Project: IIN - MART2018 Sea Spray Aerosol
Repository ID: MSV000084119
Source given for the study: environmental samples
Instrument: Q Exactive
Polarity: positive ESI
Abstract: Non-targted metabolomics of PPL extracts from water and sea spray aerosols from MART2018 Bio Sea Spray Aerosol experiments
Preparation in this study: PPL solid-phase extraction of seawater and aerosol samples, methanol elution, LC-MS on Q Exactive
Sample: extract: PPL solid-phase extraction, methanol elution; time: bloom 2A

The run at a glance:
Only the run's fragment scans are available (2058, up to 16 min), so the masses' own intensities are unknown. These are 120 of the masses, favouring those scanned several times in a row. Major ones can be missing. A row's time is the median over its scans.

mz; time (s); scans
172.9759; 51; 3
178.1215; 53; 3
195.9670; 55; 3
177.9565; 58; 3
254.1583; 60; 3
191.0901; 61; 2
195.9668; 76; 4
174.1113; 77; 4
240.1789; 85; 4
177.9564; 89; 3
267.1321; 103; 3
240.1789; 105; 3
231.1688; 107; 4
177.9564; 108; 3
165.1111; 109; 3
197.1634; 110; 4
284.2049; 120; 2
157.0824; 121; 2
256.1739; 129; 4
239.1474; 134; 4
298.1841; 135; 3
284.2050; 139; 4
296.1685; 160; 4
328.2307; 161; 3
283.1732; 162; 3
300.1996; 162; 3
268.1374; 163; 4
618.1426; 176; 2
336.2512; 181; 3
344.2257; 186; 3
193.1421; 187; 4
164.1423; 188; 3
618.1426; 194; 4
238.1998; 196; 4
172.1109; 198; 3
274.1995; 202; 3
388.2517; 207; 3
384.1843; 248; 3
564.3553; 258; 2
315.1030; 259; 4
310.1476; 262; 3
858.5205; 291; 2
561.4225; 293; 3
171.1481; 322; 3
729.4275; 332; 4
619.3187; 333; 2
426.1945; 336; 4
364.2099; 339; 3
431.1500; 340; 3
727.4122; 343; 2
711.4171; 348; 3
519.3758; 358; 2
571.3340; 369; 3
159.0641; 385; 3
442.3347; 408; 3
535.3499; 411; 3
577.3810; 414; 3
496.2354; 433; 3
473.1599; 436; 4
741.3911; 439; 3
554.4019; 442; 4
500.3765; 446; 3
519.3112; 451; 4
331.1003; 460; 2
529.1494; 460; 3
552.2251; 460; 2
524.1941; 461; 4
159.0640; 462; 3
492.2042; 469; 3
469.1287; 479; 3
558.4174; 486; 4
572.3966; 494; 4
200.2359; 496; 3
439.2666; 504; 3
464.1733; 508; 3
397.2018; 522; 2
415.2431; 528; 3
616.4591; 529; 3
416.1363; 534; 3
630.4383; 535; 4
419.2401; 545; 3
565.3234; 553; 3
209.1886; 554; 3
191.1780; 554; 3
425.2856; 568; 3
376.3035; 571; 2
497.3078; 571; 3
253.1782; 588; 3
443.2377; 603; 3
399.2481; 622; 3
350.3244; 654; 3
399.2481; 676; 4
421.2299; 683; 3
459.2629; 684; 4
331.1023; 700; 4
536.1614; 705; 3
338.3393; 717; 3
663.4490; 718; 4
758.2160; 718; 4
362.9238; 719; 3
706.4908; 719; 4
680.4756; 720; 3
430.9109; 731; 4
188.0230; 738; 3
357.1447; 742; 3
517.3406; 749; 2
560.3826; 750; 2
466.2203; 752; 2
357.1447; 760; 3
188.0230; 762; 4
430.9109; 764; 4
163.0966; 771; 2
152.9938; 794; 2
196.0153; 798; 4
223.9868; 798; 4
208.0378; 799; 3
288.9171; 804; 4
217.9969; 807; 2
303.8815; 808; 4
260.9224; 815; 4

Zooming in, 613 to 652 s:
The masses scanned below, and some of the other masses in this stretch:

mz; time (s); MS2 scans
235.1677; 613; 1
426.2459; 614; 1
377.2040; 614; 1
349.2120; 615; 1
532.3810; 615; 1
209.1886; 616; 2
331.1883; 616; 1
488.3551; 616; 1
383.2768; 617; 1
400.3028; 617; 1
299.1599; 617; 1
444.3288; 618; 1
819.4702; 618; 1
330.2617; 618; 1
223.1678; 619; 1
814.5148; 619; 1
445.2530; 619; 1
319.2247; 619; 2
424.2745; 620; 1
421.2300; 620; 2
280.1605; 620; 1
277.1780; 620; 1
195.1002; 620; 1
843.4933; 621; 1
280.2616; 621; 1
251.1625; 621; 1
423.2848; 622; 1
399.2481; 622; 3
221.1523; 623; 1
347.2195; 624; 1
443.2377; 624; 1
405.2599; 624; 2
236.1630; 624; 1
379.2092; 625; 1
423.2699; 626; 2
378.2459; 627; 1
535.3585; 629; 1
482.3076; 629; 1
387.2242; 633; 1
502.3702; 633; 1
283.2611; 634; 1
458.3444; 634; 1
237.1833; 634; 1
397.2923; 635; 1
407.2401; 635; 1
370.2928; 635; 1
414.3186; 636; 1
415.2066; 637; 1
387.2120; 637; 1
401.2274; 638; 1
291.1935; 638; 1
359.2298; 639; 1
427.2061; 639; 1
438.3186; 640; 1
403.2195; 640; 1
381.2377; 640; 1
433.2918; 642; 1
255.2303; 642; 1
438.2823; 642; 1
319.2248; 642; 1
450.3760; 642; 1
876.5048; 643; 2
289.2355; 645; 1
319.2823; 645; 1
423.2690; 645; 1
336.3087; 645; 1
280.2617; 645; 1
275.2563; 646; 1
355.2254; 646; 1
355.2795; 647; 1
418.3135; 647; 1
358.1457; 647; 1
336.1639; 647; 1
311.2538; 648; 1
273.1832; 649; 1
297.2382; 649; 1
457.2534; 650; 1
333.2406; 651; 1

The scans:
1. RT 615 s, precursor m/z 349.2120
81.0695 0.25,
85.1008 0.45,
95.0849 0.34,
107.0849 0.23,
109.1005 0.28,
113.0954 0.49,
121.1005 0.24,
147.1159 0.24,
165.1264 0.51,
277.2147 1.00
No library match. No confident formula. Fragments with one fitting formula: 165.1264 C11H17O+, 147.1159 C11H15+, 121.1005 C9H13+, 113.0954 C7H13O+, 109.1005 C8H13+, 107.0849 C8H11+, 95.0849 C7H11+, 85.1008 C6H13+, 81.0695 C6H9+.

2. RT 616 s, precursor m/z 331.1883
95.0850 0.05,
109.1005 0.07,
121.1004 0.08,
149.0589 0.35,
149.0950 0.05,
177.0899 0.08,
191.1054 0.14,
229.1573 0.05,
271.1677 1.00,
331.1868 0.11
Ion formula C20H27O4+; adduct and structure open. (p = 1.00).
Fragment ions:
m/z 331.1868 precursor
m/z 271.1677 C18H23O2+ loss of C2H4O2
m/z 229.1573 C16H21O+ loss of C4H6O3
m/z 191.1054 C12H15O2+ loss of C8H12O2
m/z 177.0899 C11H13O2+ loss of C9H14O2
m/z 149.0950 C10H13O+ loss of C10H14O3
m/z 149.0589 C9H9O2+ loss of C11H18O2
m/z 121.1004 C9H13+
m/z 109.1005 C8H13+
m/z 95.0850 C7H11+

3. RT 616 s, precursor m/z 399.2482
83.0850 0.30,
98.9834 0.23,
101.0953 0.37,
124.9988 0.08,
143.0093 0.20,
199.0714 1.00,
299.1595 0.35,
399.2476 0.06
Putatively Tri(butoxyethyl)phosphate (C18H39O7P, [M+H]+): CCCCOCCOP(=O)(OCCOCCCC)OCCOCCCC.
Fragment ions:
m/z 399.2476 precursor
m/z 299.1595 C12H28O6P+ from *OP(=O)(OCCOCCCC)OCCOCCCC
m/z 199.0714 C6H16O5P+
m/z 143.0093 C2H8O5P+
m/z 124.9988 C2H6O4P+
m/z 101.0953 C6H13O+ from *CCOCCCC
m/z 98.9834 H4O4P+
m/z 83.0850 C6H11+

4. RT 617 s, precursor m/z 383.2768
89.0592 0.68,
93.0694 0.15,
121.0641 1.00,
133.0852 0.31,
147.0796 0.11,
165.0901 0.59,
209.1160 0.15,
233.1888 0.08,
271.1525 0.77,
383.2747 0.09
Ion formula C22H39O5+; adduct and structure open. (p = 1.00). Likely class: Benzene and substituted derivatives.
Fragment ions:
m/z 383.2747 precursor
m/z 271.1525 C14H23O5+ loss of C8H16
m/z 233.1888 C16H25O+ loss of C6H14O4
m/z 209.1160 C12H17O3+ loss of C10H22O2
m/z 165.0901 C10H13O2+
m/z 147.0796 C10H11O+
m/z 121.0641 C8H9O+
m/z 93.0694 C7H9+

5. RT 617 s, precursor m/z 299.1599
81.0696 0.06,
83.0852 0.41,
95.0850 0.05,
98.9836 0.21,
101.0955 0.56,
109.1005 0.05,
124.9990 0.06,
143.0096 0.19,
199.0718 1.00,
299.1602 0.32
Tentative: Bis(2-butoxyethyl) hydrogen phosphate (C12H27O6P, [M+H]+), C(CC)COCCOP(=O)(O)OCCOCCCC, or a close isomer.
Fragment ions:
m/z 299.1602 precursor
m/z 199.0718 C6H16O5P+ loss of C6H12O
m/z 143.0096 C2H8O5P+ loss of C10H20O
m/z 101.0955 C6H13O+ loss of C6H15O5P
m/z 98.9836 H4O4P+
m/z 83.0852 C6H11+

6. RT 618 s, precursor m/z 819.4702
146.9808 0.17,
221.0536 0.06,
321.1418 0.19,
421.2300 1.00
Appears at about the same time as scan 3, and together they fit one molecule, C18H39O7P, as [M+H]+ there and [2M+Na]+ here. So this ion is probably C36H78NaO14P2+.
Fragment ions:
m/z 421.2300 C18H39NaO7P+
m/z 321.1418 C12H27NaO6P+
m/z 221.0536 C6H15NaO5P+

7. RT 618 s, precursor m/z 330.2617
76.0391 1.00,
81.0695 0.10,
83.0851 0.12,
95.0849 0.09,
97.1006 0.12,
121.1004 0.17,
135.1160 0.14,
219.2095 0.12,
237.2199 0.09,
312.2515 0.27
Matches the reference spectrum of 3-hydroxyhexadecanoyl glycine. Formula C18H35NO4, ion [M+H]+, structure CCCCCCCCCCCCCC(O)CC(=O)NCC(=O)O. Chain, branch and double-bond positions are not determined.
Fragment ions:
m/z 312.2515 C18H34NO3+ loss of H2O
m/z 237.2199 C16H29O+ loss of C2H7NO3
m/z 219.2095 C16H27+
m/z 135.1160 C10H15+
m/z 121.1004 C9H13+
m/z 97.1006 C7H13+
m/z 95.0849 C7H11+
m/z 83.0851 C6H11+
m/z 81.0695 C6H9+
m/z 76.0391 C2H6NO2+

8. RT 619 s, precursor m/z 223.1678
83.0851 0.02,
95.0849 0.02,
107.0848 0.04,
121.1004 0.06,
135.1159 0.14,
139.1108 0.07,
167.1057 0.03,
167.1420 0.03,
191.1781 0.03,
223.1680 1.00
Likely formula C14H22O2 ([M+H]+, ion C14H23O2+). (p = 0.79).
Fragment ions:
m/z 223.1680 precursor
m/z 167.1420 C11H19O+ loss of C3H4O
m/z 167.1057 C10H15O2+ loss of C4H8
m/z 139.1108 C9H15O+ loss of C5H8O
m/z 135.1159 C10H15+ loss of C4H8O2
m/z 121.1004 C9H13+ loss of C5H10O2
m/z 107.0848 C8H11+ loss of C6H12O2
m/z 95.0849 C7H11+ loss of C7H12O2
m/z 83.0851 C6H11+ loss of C8H12O2

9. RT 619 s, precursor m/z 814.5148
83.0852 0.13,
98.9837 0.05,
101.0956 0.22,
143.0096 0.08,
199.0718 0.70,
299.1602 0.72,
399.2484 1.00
Comes out with scan 3, and together they fit one molecule, C18H39O7P, as [M+H]+ there and [2M+NH4]+ here. [2M+NH4]+ of C18H39O7P, probably Tri(butoxyethyl)phosphate, CCCCOCCOP(=O)(OCCOCCCC)OCCOCCCC. Another ion of the same compound would help confirm this. (p = 0.83).
Fragment ions:
m/z 399.2484 C18H40O7P+
m/z 299.1602 C12H28O6P+ from *OP(=O)(OCCOCCCC)OCCOCCCC
m/z 199.0718 C6H16O5P+
m/z 143.0096 C2H8O5P+
m/z 101.0956 C6H13O+ from *CCOCCCC
m/z 98.9837 H4O4P+
m/z 83.0852 C6H11+

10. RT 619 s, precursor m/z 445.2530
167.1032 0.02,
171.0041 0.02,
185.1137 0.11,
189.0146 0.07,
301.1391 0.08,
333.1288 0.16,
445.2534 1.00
Likely formula C24H38O6 ([M+Na]+, ion C24H38NaO6+). (p = 0.99).
Fragment ions:
m/z 445.2534 precursor
m/z 333.1288 C16H22NaO6+ loss of C8H16
m/z 301.1391 C16H22NaO4+ loss of C8H16O2
m/z 189.0146 C8H6NaO4+
m/z 185.1137 C8H18NaO3+
m/z 167.1032 C8H16NaO2+

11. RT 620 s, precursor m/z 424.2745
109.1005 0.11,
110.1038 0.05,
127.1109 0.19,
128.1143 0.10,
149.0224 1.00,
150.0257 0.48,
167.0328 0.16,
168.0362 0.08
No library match. No confident formula. Fragments with one fitting formula: 127.1109 C8H15O+, 109.1005 C8H13+.

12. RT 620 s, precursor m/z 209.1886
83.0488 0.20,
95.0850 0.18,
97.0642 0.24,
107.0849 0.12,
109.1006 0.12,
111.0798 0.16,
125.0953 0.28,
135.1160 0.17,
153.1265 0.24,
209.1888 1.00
Ion formula C14H25O+; adduct and structure open. (p = 1.00).
Fragment ions:
m/z 209.1888 precursor
m/z 153.1265 C10H17O+ loss of C4H8
m/z 135.1160 C10H15+ loss of C4H10O
m/z 125.0953 C8H13O+ loss of C6H12
m/z 111.0798 C7H11O+ loss of C7H14
m/z 109.1006 C8H13+ loss of C6H12O
m/z 107.0849 C8H11+ loss of C6H14O
m/z 97.0642 C6H9O+ loss of C8H16
m/z 95.0850 C7H11+ loss of C7H14O
m/z 83.0488 C5H7O+ loss of C9H18

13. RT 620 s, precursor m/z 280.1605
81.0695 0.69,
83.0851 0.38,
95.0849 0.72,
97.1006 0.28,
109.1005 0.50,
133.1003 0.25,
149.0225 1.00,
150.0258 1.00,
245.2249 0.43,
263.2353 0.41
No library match. No confident formula.

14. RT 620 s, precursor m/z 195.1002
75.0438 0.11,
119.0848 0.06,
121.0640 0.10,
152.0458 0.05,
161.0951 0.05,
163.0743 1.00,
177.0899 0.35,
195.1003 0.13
Ion formula C11H15O3+; adduct and structure open. (p = 1.00).
Fragment ions:
m/z 195.1003 precursor
m/z 177.0899 C11H13O2+ loss of H2O
m/z 163.0743 C10H11O2+ loss of CH4O
m/z 121.0640 C8H9O+ loss of C3H6O2
m/z 119.0848 C9H11+ loss of C2H4O3
m/z 75.0438 C3H7O2+ loss of C8H8O

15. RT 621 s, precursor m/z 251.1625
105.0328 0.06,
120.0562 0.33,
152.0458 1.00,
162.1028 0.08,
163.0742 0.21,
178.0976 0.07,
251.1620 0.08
Ion formula C15H23O3+; adduct and structure open. (p = 0.96).
Fragment ions:
m/z 251.1620 precursor
m/z 163.0742 C10H11O2+ loss of C5H12O
m/z 152.0458 C8H8O3+•
m/z 120.0562 C8H8O+•
m/z 105.0328 C7H5O+ loss of C8H18O2

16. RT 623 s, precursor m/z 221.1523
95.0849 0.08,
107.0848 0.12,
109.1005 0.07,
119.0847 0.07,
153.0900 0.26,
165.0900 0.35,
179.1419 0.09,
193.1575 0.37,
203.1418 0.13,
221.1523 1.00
Likely formula C14H20O2 ([M+H]+, ion C14H21O2+). (p = 0.95).
Fragment ions:
m/z 221.1523 precursor
m/z 203.1418 C14H19O+ loss of H2O
m/z 193.1575 C13H21O+ loss of CO
m/z 179.1419 C12H19O+ loss of C2H2O
m/z 165.0900 C10H13O2+ loss of C4H8
m/z 153.0900 C9H13O2+ loss of C5H8
m/z 119.0847 C9H11+ loss of C5H10O2
m/z 109.1005 C8H13+ loss of C6H8O2
m/z 107.0848 C8H11+ loss of C6H10O2
m/z 95.0849 C7H11+ loss of C7H10O2

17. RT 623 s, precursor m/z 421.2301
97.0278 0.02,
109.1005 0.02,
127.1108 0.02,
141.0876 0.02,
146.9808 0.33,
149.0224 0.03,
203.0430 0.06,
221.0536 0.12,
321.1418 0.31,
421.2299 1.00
Appears at about the same time as scan 3, and the two masses fit one molecule, C18H39O7P, as [M+H]+ there and [M+Na]+ here. The ion is then C18H39NaO7P+.
Fragment ions:
m/z 421.2299 precursor
m/z 321.1418 C12H27NaO6P+ loss of C6H12O
m/z 221.0536 C6H15NaO5P+
m/z 203.0430 C6H13NaO4P+
m/z 146.9808 C2H5NaO4P+
m/z 141.0876 C6H14NaO2+
m/z 127.1108 C8H15O+
m/z 109.1005 C8H13+
m/z 97.0278 C5H5O2+

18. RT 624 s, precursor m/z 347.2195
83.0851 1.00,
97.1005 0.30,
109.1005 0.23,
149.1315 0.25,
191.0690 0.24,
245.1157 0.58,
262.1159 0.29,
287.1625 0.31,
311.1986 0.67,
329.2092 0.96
Ion formula C21H31O4+; adduct and structure open. (p = 1.00).
Fragment ions:
m/z 329.2092 C21H29O3+ loss of H2O
m/z 311.1986 C21H27O2+ loss of 2 H2O
m/z 287.1625 C18H23O3+ loss of C3H8O
m/z 245.1157 C15H17O3+ loss of C6H14O
m/z 191.0690 C11H11O3+ loss of C10H20O
m/z 149.1315 C11H17+ loss of C10H14O4
m/z 109.1005 C8H13+
m/z 97.1005 C7H13+
m/z 83.0851 C6H11+

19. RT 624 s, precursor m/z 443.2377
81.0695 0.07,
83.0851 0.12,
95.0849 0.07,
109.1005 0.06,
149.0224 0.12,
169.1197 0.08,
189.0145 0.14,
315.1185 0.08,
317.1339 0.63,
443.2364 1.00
Likely formula C24H36O6 ([M+Na]+, ion C24H36NaO6+). (p = 0.97).
Fragment ions:
m/z 443.2364 precursor
m/z 317.1339 C16H22NaO5+ loss of C8H14O
m/z 315.1185 C16H20NaO5+ loss of C8H16O
m/z 189.0145 C8H6NaO4+
m/z 169.1197 C8H18NaO2+
m/z 149.0224 C8H5O3+
m/z 109.1005 C8H13+
m/z 95.0849 C7H11+
m/z 83.0851 C6H11+
m/z 81.0695 C6H9+

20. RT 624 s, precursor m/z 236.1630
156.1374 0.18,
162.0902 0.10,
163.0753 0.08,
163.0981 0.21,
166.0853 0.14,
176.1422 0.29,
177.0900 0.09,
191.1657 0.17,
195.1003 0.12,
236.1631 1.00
Likely formula C14H21NO2 ([M+H]+, ion C14H22NO2+). (p = 0.90).
Fragment ions:
m/z 236.1631 precursor
m/z 191.1657 C13H21N+•
m/z 177.0900 C11H13O2+ loss of C3H9N
m/z 176.1422 C12H18N+ loss of C2H4O2
m/z 166.0853 C9H12NO2+ loss of C5H10
m/z 163.0981 C10H13NO+•
m/z 163.0753 C10H11O2+ loss of C4H11N
m/z 162.0902 C10H12NO+ loss of C4H10O
m/z 156.1374 C9H18NO+ loss of C5H4O

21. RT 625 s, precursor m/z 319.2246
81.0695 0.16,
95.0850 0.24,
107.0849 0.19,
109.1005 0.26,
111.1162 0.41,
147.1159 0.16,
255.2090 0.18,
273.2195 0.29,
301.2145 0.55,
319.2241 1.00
Ion formula C20H31O3+; adduct and structure open. (p = 1.00).
Fragment ions:
m/z 319.2241 precursor
m/z 301.2145 C20H29O2+ loss of H2O
m/z 273.2195 C19H29O+ loss of CH2O2
m/z 255.2090 C19H27+ loss of CH2O2 + H2O
m/z 147.1159 C11H15+ loss of C9H16O3
m/z 111.1162 C8H15+
m/z 109.1005 C8H13+
m/z 107.0849 C8H11+
m/z 95.0850 C7H11+
m/z 81.0695 C6H9+

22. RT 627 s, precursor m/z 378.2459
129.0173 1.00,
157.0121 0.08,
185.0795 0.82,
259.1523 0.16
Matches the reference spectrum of Tributyl citrate. Formula C18H32O7, ion [M+NH4]+, structure CCCCOC(=O)CC(O)(CC(=O)OCCCC)C(=O)OCCCC.
Fragment ions:
m/z 259.1523 C13H23O5+ loss of C5H13NO2
m/z 185.0795 C9H13O4+
m/z 157.0121 C6H5O5+
m/z 129.0173 C5H5O4+

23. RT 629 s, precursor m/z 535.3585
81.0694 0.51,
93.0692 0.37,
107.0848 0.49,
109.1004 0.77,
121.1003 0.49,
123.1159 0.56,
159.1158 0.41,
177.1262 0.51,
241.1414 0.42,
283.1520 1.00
Ion formula C31H51O7+; adduct and structure open. (p = 0.99).
Fragment ions:
m/z 283.1520 C15H23O5+
m/z 241.1414 C13H21O4+
m/z 177.1262 C12H17O+
m/z 159.1158 C12H15+
m/z 123.1159 C9H15+
m/z 121.1003 C9H13+
m/z 109.1004 C8H13+
m/z 107.0848 C8H11+
m/z 93.0692 C7H9+
m/z 81.0694 C6H9+

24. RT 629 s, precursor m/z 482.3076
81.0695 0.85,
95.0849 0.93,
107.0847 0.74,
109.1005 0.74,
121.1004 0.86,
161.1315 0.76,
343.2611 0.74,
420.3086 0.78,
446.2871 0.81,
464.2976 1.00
Best ion formula, uncertain: C26H44NO7+. (p = 0.79).
Fragment ions:
m/z 464.2976 C26H42NO6+ loss of H2O
m/z 446.2871 C26H40NO5+ loss of 2 H2O
m/z 420.3086 C25H42NO4+ loss of CH2O3
m/z 343.2611 C23H35O2+ loss of C3H9NO5
m/z 161.1315 C12H17+
m/z 121.1004 C9H13+
m/z 109.1005 C8H13+
m/z 107.0847 C8H11+
m/z 95.0849 C7H11+
m/z 81.0695 C6H9+

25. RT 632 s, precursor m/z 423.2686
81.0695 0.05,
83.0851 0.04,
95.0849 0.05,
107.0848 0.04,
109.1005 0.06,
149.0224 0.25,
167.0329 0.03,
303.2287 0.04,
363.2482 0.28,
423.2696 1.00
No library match. No confident formula. Neutral losses: C2H4O2 to 363.2482. Fragments with one fitting formula: 109.1005 C8H13+, 107.0848 C8H11+, 95.0849 C7H11+, 83.0851 C6H11+, 81.0695 C6H9+.

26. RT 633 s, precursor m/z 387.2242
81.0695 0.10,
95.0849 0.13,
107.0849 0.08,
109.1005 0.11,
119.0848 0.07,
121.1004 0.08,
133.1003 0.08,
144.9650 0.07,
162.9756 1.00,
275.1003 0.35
Best ion formula, uncertain: C18H37NaO5P+. (p = 0.51).
Fragment ions:
m/z 275.1003 C10H21NaO5P+ loss of C8H16
m/z 162.9756 C2H5NaO5P+
m/z 144.9650 C2H3NaO4P+
m/z 133.1003 C10H13+
m/z 121.1004 C9H13+
m/z 119.0848 C9H11+
m/z 109.1005 C8H13+
m/z 107.0849 C8H11+
m/z 95.0849 C7H11+
m/z 81.0695 C6H9+

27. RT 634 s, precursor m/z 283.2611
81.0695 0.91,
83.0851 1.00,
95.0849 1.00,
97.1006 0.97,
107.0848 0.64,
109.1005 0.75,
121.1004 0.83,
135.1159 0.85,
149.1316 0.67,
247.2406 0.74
[M+H]+ of C18H34O2. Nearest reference: FA 18:1; the fit is partial.
Fragment ions:
m/z 247.2406 C18H31+ loss of 2 H2O
m/z 149.1316 C11H17+
m/z 135.1159 C10H15+
m/z 121.1004 C9H13+
m/z 109.1005 C8H13+ loss of C10H22O2
m/z 107.0848 C8H11+
m/z 97.1006 C7H13+ loss of C11H22O2
m/z 95.0849 C7H11+ loss of C11H24O2
m/z 83.0851 C6H11+
m/z 81.0695 C6H9+

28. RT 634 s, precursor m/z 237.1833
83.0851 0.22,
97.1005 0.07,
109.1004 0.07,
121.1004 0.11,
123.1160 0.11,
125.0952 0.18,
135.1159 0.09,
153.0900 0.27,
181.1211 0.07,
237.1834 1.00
Ion formula C15H25O2+; adduct and structure open. (p = 1.00).
Fragment ions:
m/z 237.1834 precursor
m/z 181.1211 C11H17O2+ loss of C4H8
m/z 153.0900 C9H13O2+ loss of C6H12
m/z 135.1159 C10H15+ loss of C5H10O2
m/z 125.0952 C8H13O+ loss of C7H12O
m/z 123.1160 C9H15+ loss of C6H10O2
m/z 121.1004 C9H13+ loss of C6H12O2
m/z 109.1004 C8H13+ loss of C7H12O2
m/z 97.1005 C7H13+ loss of C8H12O2
m/z 83.0851 C6H11+ loss of C9H14O2

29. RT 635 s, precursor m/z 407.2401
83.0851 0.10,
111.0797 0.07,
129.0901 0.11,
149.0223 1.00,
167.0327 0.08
Likely formula C23H34O6 ([M+H]+, ion C23H35O6+). (p = 0.99).
Fragment ions:
m/z 167.0327 C8H7O4+
m/z 149.0223 C8H5O3+
m/z 129.0901 C7H13O2+
m/z 111.0797 C7H11O+
m/z 83.0851 C6H11+

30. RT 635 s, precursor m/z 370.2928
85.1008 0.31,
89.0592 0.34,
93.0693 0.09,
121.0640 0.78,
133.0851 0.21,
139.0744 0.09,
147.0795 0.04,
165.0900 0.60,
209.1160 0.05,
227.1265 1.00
Likely formula C21H36O4 ([M+NH4]+, ion C21H40NO4+). (p = 0.99).
Possible structures for C21H36O4 [M+NH4]+ (probability):
CCCCCCC(C)(C)c1ccc(OCCOCCOCCO)cc1 0.29
other 0.71
Fragment ions:
m/z 227.1265 C12H19O4+ loss of C9H21N
m/z 165.0900 C10H13O2+
m/z 147.0795 C10H11O+
m/z 139.0744 C8H11O2+
m/z 121.0640 C8H9O+
m/z 93.0693 C7H9+
m/z 85.1008 C6H13+

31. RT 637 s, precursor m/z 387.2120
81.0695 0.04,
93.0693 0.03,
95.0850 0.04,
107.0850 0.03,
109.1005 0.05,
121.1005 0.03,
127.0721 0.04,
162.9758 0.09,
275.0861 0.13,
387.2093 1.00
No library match. No confident formula. Fragments with one fitting formula: 121.1005 C9H13+, 109.1005 C8H13+, 107.0850 C8H11+, 95.0850 C7H11+, 93.0693 C7H9+, 81.0695 C6H9+.

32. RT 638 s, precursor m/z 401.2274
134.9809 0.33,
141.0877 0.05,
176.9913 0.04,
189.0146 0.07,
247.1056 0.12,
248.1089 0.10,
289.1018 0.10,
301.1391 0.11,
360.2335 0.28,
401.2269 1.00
Best ion formula, uncertain: C22H34NaO5+. Another ion of the same compound would help confirm this.

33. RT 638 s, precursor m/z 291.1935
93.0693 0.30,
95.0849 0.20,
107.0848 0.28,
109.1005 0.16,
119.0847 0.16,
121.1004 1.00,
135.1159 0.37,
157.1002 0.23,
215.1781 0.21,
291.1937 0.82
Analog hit: FA 18:4 | [M+H]+ | delta +13.9793 | +O -H2. 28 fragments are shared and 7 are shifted. Ion C18H27O3+, neutral C18H26O3. Suggests CH2 oxidized to a carbonyl. The link is tentative.
Fragment ions:
m/z 291.1937 precursor
m/z 215.1781 C16H23+ loss of C2H4O3
m/z 157.1002 C12H13+ loss of C6H14O3
m/z 135.1159 C10H15+ loss of C8H12O3
m/z 121.1004 C9H13+ loss of C9H14O3
m/z 119.0847 C9H11+ loss of C9H16O3
m/z 109.1005 C8H13+ loss of C10H14O3
m/z 107.0848 C8H11+ loss of C10H16O3
m/z 95.0849 C7H11+ loss of C11H16O3
m/z 93.0693 C7H9+ loss of C11H18O3

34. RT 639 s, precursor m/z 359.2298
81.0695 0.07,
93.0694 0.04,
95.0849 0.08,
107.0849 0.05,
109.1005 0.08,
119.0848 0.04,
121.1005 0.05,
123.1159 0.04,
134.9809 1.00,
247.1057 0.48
Likely formula C17H37O4P ([M+Na]+, ion C17H37NaO4P+). (p = 0.85).
Possible structures for C17H37O4P [M+Na]+ (probability):
dioctoxyphosphorylmethanol, CCCCCCCCOP(=O)(CO)OCCCCCCCC 0.24
methyl dioctyl phosphate, CCCCCCCCOP(=O)(OC)OCCCCCCCC 0.03
other 0.73
Fragment ions:
m/z 247.1057 C9H21NaO4P+ loss of C8H16
m/z 134.9809 CH5NaO4P+
m/z 123.1159 C9H15+
m/z 121.1005 C9H13+
m/z 119.0848 C9H11+
m/z 109.1005 C8H13+
m/z 107.0849 C8H11+
m/z 95.0849 C7H11+
m/z 93.0694 C7H9+
m/z 81.0695 C6H9+

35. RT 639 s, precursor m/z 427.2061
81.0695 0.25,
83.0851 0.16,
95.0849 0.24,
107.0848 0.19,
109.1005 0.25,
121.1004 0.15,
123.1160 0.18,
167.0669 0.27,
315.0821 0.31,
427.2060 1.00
Best ion formula, uncertain: C23H32NaO6+. (p = 0.60).
Fragment ions:
m/z 427.2060 precursor
m/z 315.0821 C15H16NaO6+ loss of C8H16
m/z 167.0669 C7H12NaO3+
m/z 123.1160 C9H15+
m/z 121.1004 C9H13+
m/z 109.1005 C8H13+
m/z 107.0848 C8H11+
m/z 95.0849 C7H11+
m/z 83.0851 C6H11+
m/z 81.0695 C6H9+

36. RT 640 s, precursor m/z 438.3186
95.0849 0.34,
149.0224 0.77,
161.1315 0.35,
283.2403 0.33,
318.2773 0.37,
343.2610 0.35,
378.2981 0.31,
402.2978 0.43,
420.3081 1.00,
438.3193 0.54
Ion formula C25H44NO5+; adduct and structure open. (p = 0.94).
Fragment ions:
m/z 438.3193 precursor
m/z 420.3081 C25H42NO4+ loss of H2O
m/z 402.2978 C25H40NO3+ loss of 2 H2O
m/z 378.2981 C23H40NO3+ loss of C2H4O2
m/z 343.2610 C23H35O2+
m/z 318.2773 C21H36NO+ loss of C4H8O4
m/z 161.1315 C12H17+
m/z 149.0224 C8H5O3+
m/z 95.0849 C7H11+

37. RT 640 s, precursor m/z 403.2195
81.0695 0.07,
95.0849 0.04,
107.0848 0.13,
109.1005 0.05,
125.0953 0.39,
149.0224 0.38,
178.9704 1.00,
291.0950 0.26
Best ion formula, uncertain: C18H37NaO6P+. (p = 0.69).
Possible structures for C18H37O6P [M+Na]+ (probability):
2-[bis(2-ethylhexoxy)phosphoryloxy]acetic acid, CCCCC(CC)COP(=O)(OCC(=O)O)OCC(CC)CCCC 0.34
other 0.66
Fragment ions:
m/z 291.0950 C10H21NaO6P+ loss of C8H16
m/z 178.9704 C2H5NaO6P+
m/z 125.0953 C8H13O+
m/z 109.1005 C8H13+
m/z 107.0848 C8H11+
m/z 95.0849 C7H11+
m/z 81.0695 C6H9+

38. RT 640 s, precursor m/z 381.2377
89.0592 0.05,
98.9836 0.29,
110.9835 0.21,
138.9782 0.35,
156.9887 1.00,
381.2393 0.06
Likely formula C18H37O6P ([M+H]+, ion C18H38O6P+). (p = 0.86).
Possible structures for C18H37O6P [M+H]+ (probability):
CCCCCCCCCCCCCCCCOC(=O)COP(=O)(O)O (in silico) 0.08
2-[hexadecoxy(hydroxy)phosphoryl]oxyacetic acid, CCCCCCCCCCCCCCCCOP(=O)(O)OCC(=O)O 0.03
other 0.89
Fragment ions:
m/z 381.2393 precursor
m/z 156.9887 C2H6O6P+
m/z 138.9782 C2H4O5P+
m/z 110.9835 CH4O4P+
m/z 98.9836 H4O4P+
m/z 89.0592 C4H9O2+

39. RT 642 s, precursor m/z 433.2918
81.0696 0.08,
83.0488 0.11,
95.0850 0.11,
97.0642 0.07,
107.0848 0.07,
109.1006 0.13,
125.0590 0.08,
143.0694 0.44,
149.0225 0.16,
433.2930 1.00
Ion formula C26H41O5+; adduct and structure open. (p = 1.00).
Fragment ions:
m/z 433.2930 precursor
m/z 149.0225 C8H5O3+
m/z 143.0694 C7H11O3+
m/z 125.0590 C7H9O2+
m/z 109.1006 C8H13+
m/z 107.0848 C8H11+
m/z 97.0642 C6H9O+
m/z 95.0850 C7H11+
m/z 83.0488 C5H7O+
m/z 81.0696 C6H9+

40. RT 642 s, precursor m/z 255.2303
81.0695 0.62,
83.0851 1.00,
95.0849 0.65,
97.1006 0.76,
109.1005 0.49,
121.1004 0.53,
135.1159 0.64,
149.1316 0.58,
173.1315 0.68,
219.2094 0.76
Ion formula C16H31O2+; adduct and structure open. (p = 1.00). Likely class: Fatty Acyls.
Fragment ions:
m/z 219.2094 C16H27+ loss of 2 H2O
m/z 135.1159 C10H15+
m/z 121.1004 C9H13+
m/z 109.1005 C8H13+ loss of C8H18O2
m/z 97.1006 C7H13+ loss of C9H18O2
m/z 95.0849 C7H11+ loss of C9H20O2
m/z 83.0851 C6H11+ loss of C10H20O2
m/z 81.0695 C6H9+ loss of C10H22O2

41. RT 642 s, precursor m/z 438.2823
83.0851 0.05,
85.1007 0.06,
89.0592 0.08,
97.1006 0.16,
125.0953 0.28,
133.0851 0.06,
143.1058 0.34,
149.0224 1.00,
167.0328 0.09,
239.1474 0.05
Ion formula C24H40NO6+; adduct and structure open. (p = 0.95).
Fragment ions:
m/z 239.1474 C10H23O6+ loss of C14H17N
m/z 167.0328 C8H7O4+
m/z 149.0224 C8H5O3+
m/z 143.1058 C8H15O2+
m/z 125.0953 C8H13O+
m/z 97.1006 C7H13+
m/z 85.1007 C6H13+
m/z 83.0851 C6H11+

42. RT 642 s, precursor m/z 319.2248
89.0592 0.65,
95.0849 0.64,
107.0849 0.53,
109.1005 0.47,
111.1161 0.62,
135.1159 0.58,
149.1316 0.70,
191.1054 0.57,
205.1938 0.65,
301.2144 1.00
Likely formula C20H30O3 ([M+H]+, ion C20H31O3+). (p = 0.72).
Possible structures for C20H30O3 [M+H]+ (probability):
Demethylincisterol A1, CC(C)CC=CC(C)C1CCC2C3=CC(=O)OC3(O)CCC21C 0.06
CC1=C2C(=O)OC3OCC(CCC1C1(C)CCCC(C)(C)C1)C23 0.04
other 0.90
Fragment ions:
m/z 301.2144 C20H29O2+ loss of H2O
m/z 205.1938 C15H25+ loss of C5H6O3
m/z 191.1054 C12H15O2+ loss of C8H16O
m/z 149.1316 C11H17+ loss of C9H14O3
m/z 135.1159 C10H15+ loss of C10H16O3
m/z 111.1161 C8H15+
m/z 109.1005 C8H13+
m/z 107.0849 C8H11+
m/z 95.0849 C7H11+

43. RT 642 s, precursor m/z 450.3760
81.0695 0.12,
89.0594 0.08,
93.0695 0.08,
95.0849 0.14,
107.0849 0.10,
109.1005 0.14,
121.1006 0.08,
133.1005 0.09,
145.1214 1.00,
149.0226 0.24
Best ion formula, uncertain: C24H52NO6+. The call may need more than this one scan. (p = 0.65).
Possible structures for C24H48O6 [M+NH4]+ (probability):
CCCCCCCCCCCCCCCOCCOCCOCCOCCOC=O (in silico) 0.11
other 0.89
Fragment ions:
m/z 145.1214 C8H17O2+
m/z 133.1005 C10H13+
m/z 121.1006 C9H13+
m/z 109.1005 C8H13+
m/z 107.0849 C8H11+
m/z 95.0849 C7H11+
m/z 93.0695 C7H9+
m/z 81.0695 C6H9+

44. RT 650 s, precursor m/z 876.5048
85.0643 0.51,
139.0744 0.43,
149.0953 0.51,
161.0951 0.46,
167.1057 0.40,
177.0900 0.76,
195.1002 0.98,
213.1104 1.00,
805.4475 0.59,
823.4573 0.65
Ion formula C47H74NO14+; adduct and structure open. (p = 1.00).
Fragment ions:
m/z 823.4573 C47H67O12+ loss of 2 H2O + NH3
m/z 805.4475 C47H65O11+
m/z 213.1104 C11H17O4+
m/z 195.1002 C11H15O3+
m/z 177.0900 C11H13O2+
m/z 167.1057 C10H15O2+
m/z 161.0951 C11H13O+
m/z 149.0953 C10H13O+
m/z 139.0744 C8H11O2+
m/z 85.0643 C5H9O+

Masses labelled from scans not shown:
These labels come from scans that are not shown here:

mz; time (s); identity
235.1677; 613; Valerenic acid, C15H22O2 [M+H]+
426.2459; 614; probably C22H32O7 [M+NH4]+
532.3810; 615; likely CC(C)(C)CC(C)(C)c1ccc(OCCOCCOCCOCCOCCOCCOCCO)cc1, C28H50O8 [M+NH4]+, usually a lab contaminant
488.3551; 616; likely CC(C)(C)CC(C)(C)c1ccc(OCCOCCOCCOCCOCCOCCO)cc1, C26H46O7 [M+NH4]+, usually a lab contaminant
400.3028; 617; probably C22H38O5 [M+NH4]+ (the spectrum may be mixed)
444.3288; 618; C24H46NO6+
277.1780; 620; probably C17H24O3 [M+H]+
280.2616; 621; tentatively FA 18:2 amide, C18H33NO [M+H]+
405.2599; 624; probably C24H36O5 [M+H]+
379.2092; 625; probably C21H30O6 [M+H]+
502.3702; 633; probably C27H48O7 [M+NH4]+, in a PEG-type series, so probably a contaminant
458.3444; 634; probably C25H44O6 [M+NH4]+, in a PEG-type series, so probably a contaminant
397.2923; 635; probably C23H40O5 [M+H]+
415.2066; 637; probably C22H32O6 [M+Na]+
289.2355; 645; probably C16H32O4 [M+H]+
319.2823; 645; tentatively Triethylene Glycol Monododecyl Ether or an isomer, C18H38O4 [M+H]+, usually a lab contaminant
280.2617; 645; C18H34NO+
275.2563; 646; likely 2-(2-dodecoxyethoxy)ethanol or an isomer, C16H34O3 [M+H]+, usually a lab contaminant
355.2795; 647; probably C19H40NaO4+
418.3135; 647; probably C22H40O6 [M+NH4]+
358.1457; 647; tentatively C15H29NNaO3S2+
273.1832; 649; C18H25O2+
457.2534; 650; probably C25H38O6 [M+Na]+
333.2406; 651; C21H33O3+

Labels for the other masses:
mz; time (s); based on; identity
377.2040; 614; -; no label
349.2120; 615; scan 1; no label
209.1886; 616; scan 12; C14H25O+
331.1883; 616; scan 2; C20H27O4+
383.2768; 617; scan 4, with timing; probably [M+H]+ of the molecule that gives 400.3028 (C22H38O5)
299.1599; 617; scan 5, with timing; tentatively Bis(2-butoxyethyl) hydrogen phosphate or an isomer, C12H27O6P [M+H]+, usually a lab contaminant, though it may just be [M+Na]+ of the molecule that gives 277.1780 (C17H24O3)
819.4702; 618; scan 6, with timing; probably [2M+Na]+ of the molecule that gives 399.2481 (putatively Tri(butoxyethyl)phosphate), usually a lab contaminant
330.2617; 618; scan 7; putatively 3-hydroxyhexadecanoyl glycine or an isomer, C18H35NO4 [M+H]+
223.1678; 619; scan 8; probably C14H22O2 [M+H]+
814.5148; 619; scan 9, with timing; probably [2M+NH4]+ of the molecule that gives 399.2481 (putatively Tri(butoxyethyl)phosphate), usually a lab contaminant
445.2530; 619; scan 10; probably C24H38O6 [M+Na]+
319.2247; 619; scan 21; C20H31O3+
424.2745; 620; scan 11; no label
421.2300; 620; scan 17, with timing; probably [M+Na]+ of the molecule that gives 399.2481 (putatively Tri(butoxyethyl)phosphate), usually a lab contaminant
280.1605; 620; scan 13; no label
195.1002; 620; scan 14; C11H15O3+
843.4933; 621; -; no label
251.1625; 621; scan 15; C15H23O3+
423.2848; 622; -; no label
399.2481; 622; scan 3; putatively Tri(butoxyethyl)phosphate, C18H39O7P [M+H]+, usually a lab contaminant
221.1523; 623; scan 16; probably C14H20O2 [M+H]+
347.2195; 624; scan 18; C21H31O4+
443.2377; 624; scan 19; probably C24H36O6 [M+Na]+
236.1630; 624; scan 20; probably C14H21NO2 [M+H]+
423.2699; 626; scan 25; no label
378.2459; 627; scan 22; putatively Tributyl citrate, C18H32O7 [M+NH4]+, usually a lab contaminant
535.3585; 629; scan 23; C31H51O7+
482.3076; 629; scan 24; tentatively C26H44NO7+
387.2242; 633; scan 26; tentatively C18H37NaO5P+
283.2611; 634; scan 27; tentatively FA 18:1 or an isomer, C18H34O2 [M+H]+
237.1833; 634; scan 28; C15H25O2+
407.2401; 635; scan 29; probably C23H34O6 [M+H]+
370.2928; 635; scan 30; probably C21H36O4 [M+NH4]+, in a PEG-type series, so probably a contaminant
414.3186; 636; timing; probably [M+NH4]+ of the molecule that gives 397.2923 (C23H40O5)
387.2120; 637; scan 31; no label
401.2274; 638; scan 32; tentatively C22H34NaO5+
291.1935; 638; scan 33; probably C18H26O3 [M+H]+
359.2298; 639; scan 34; probably C17H37O4P [M+Na]+
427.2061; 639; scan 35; tentatively C23H32NaO6+
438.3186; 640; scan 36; C25H44NO5+
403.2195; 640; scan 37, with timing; probably [M+Na]+ of the molecule that gives 381.2377 (C18H37O6P)
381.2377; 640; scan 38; probably C18H37O6P [M+H]+
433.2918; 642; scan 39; C26H41O5+
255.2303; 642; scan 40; C16H31O2+
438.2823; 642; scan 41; C24H40NO6+
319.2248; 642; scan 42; probably C20H30O3 [M+H]+
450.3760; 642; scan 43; tentatively C24H52NO6+
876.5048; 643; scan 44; C47H74NO14+
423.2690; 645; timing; probably [M+Na]+ of the molecule that gives 418.3135 (C22H40O6)
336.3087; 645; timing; probably [M+NH4]+ of the molecule that gives 319.2823 (tentatively Triethylene Glycol Monododecyl Ether or an isomer), usually a lab contaminant
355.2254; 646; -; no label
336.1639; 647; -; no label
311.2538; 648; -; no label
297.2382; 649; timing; probably [M+Na]+ of the molecule that gives 275.2563 (likely 2-(2-dodecoxyethoxy)ethanol or an isomer), usually a lab contaminant

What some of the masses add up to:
- At 617 s, 2 masses probably come from one molecule, C22H38O5: 400.3028 [M+NH4]+ and 383.2768 [M+H]+.
- At 622 s, 4 masses probably come from one molecule, putatively Tri(butoxyethyl)phosphate (C18H39O7P), usually a lab contaminant: 399.2481 [M+H]+, 421.2300 [M+Na]+, 819.4702 [2M+Na]+ and 814.5148 [2M+NH4]+.
- At 635 s, 2 masses probably come from one molecule, C23H40O5: 397.2923 [M+H]+ and 414.3186 [M+NH4]+.
- At 640 s, 2 masses probably come from one molecule, C18H37O6P: 381.2377 [M+H]+ and 403.2195 [M+Na]+.
- At 645 s, 2 masses probably come from one molecule, tentatively Triethylene Glycol Monododecyl Ether or an isomer (C18H38O4), usually a lab contaminant: 319.2823 [M+H]+ and 336.3087 [M+NH4]+.
- At 646 s, 2 masses probably come from one molecule, likely 2-(2-dodecoxyethoxy)ethanol or an isomer (C16H34O3), usually a lab contaminant: 275.2563 [M+H]+ and 297.2382 [M+Na]+.
- At 647 s, 2 masses probably come from one molecule, C22H40O6: 418.3135 [M+NH4]+ and 423.2690 [M+Na]+.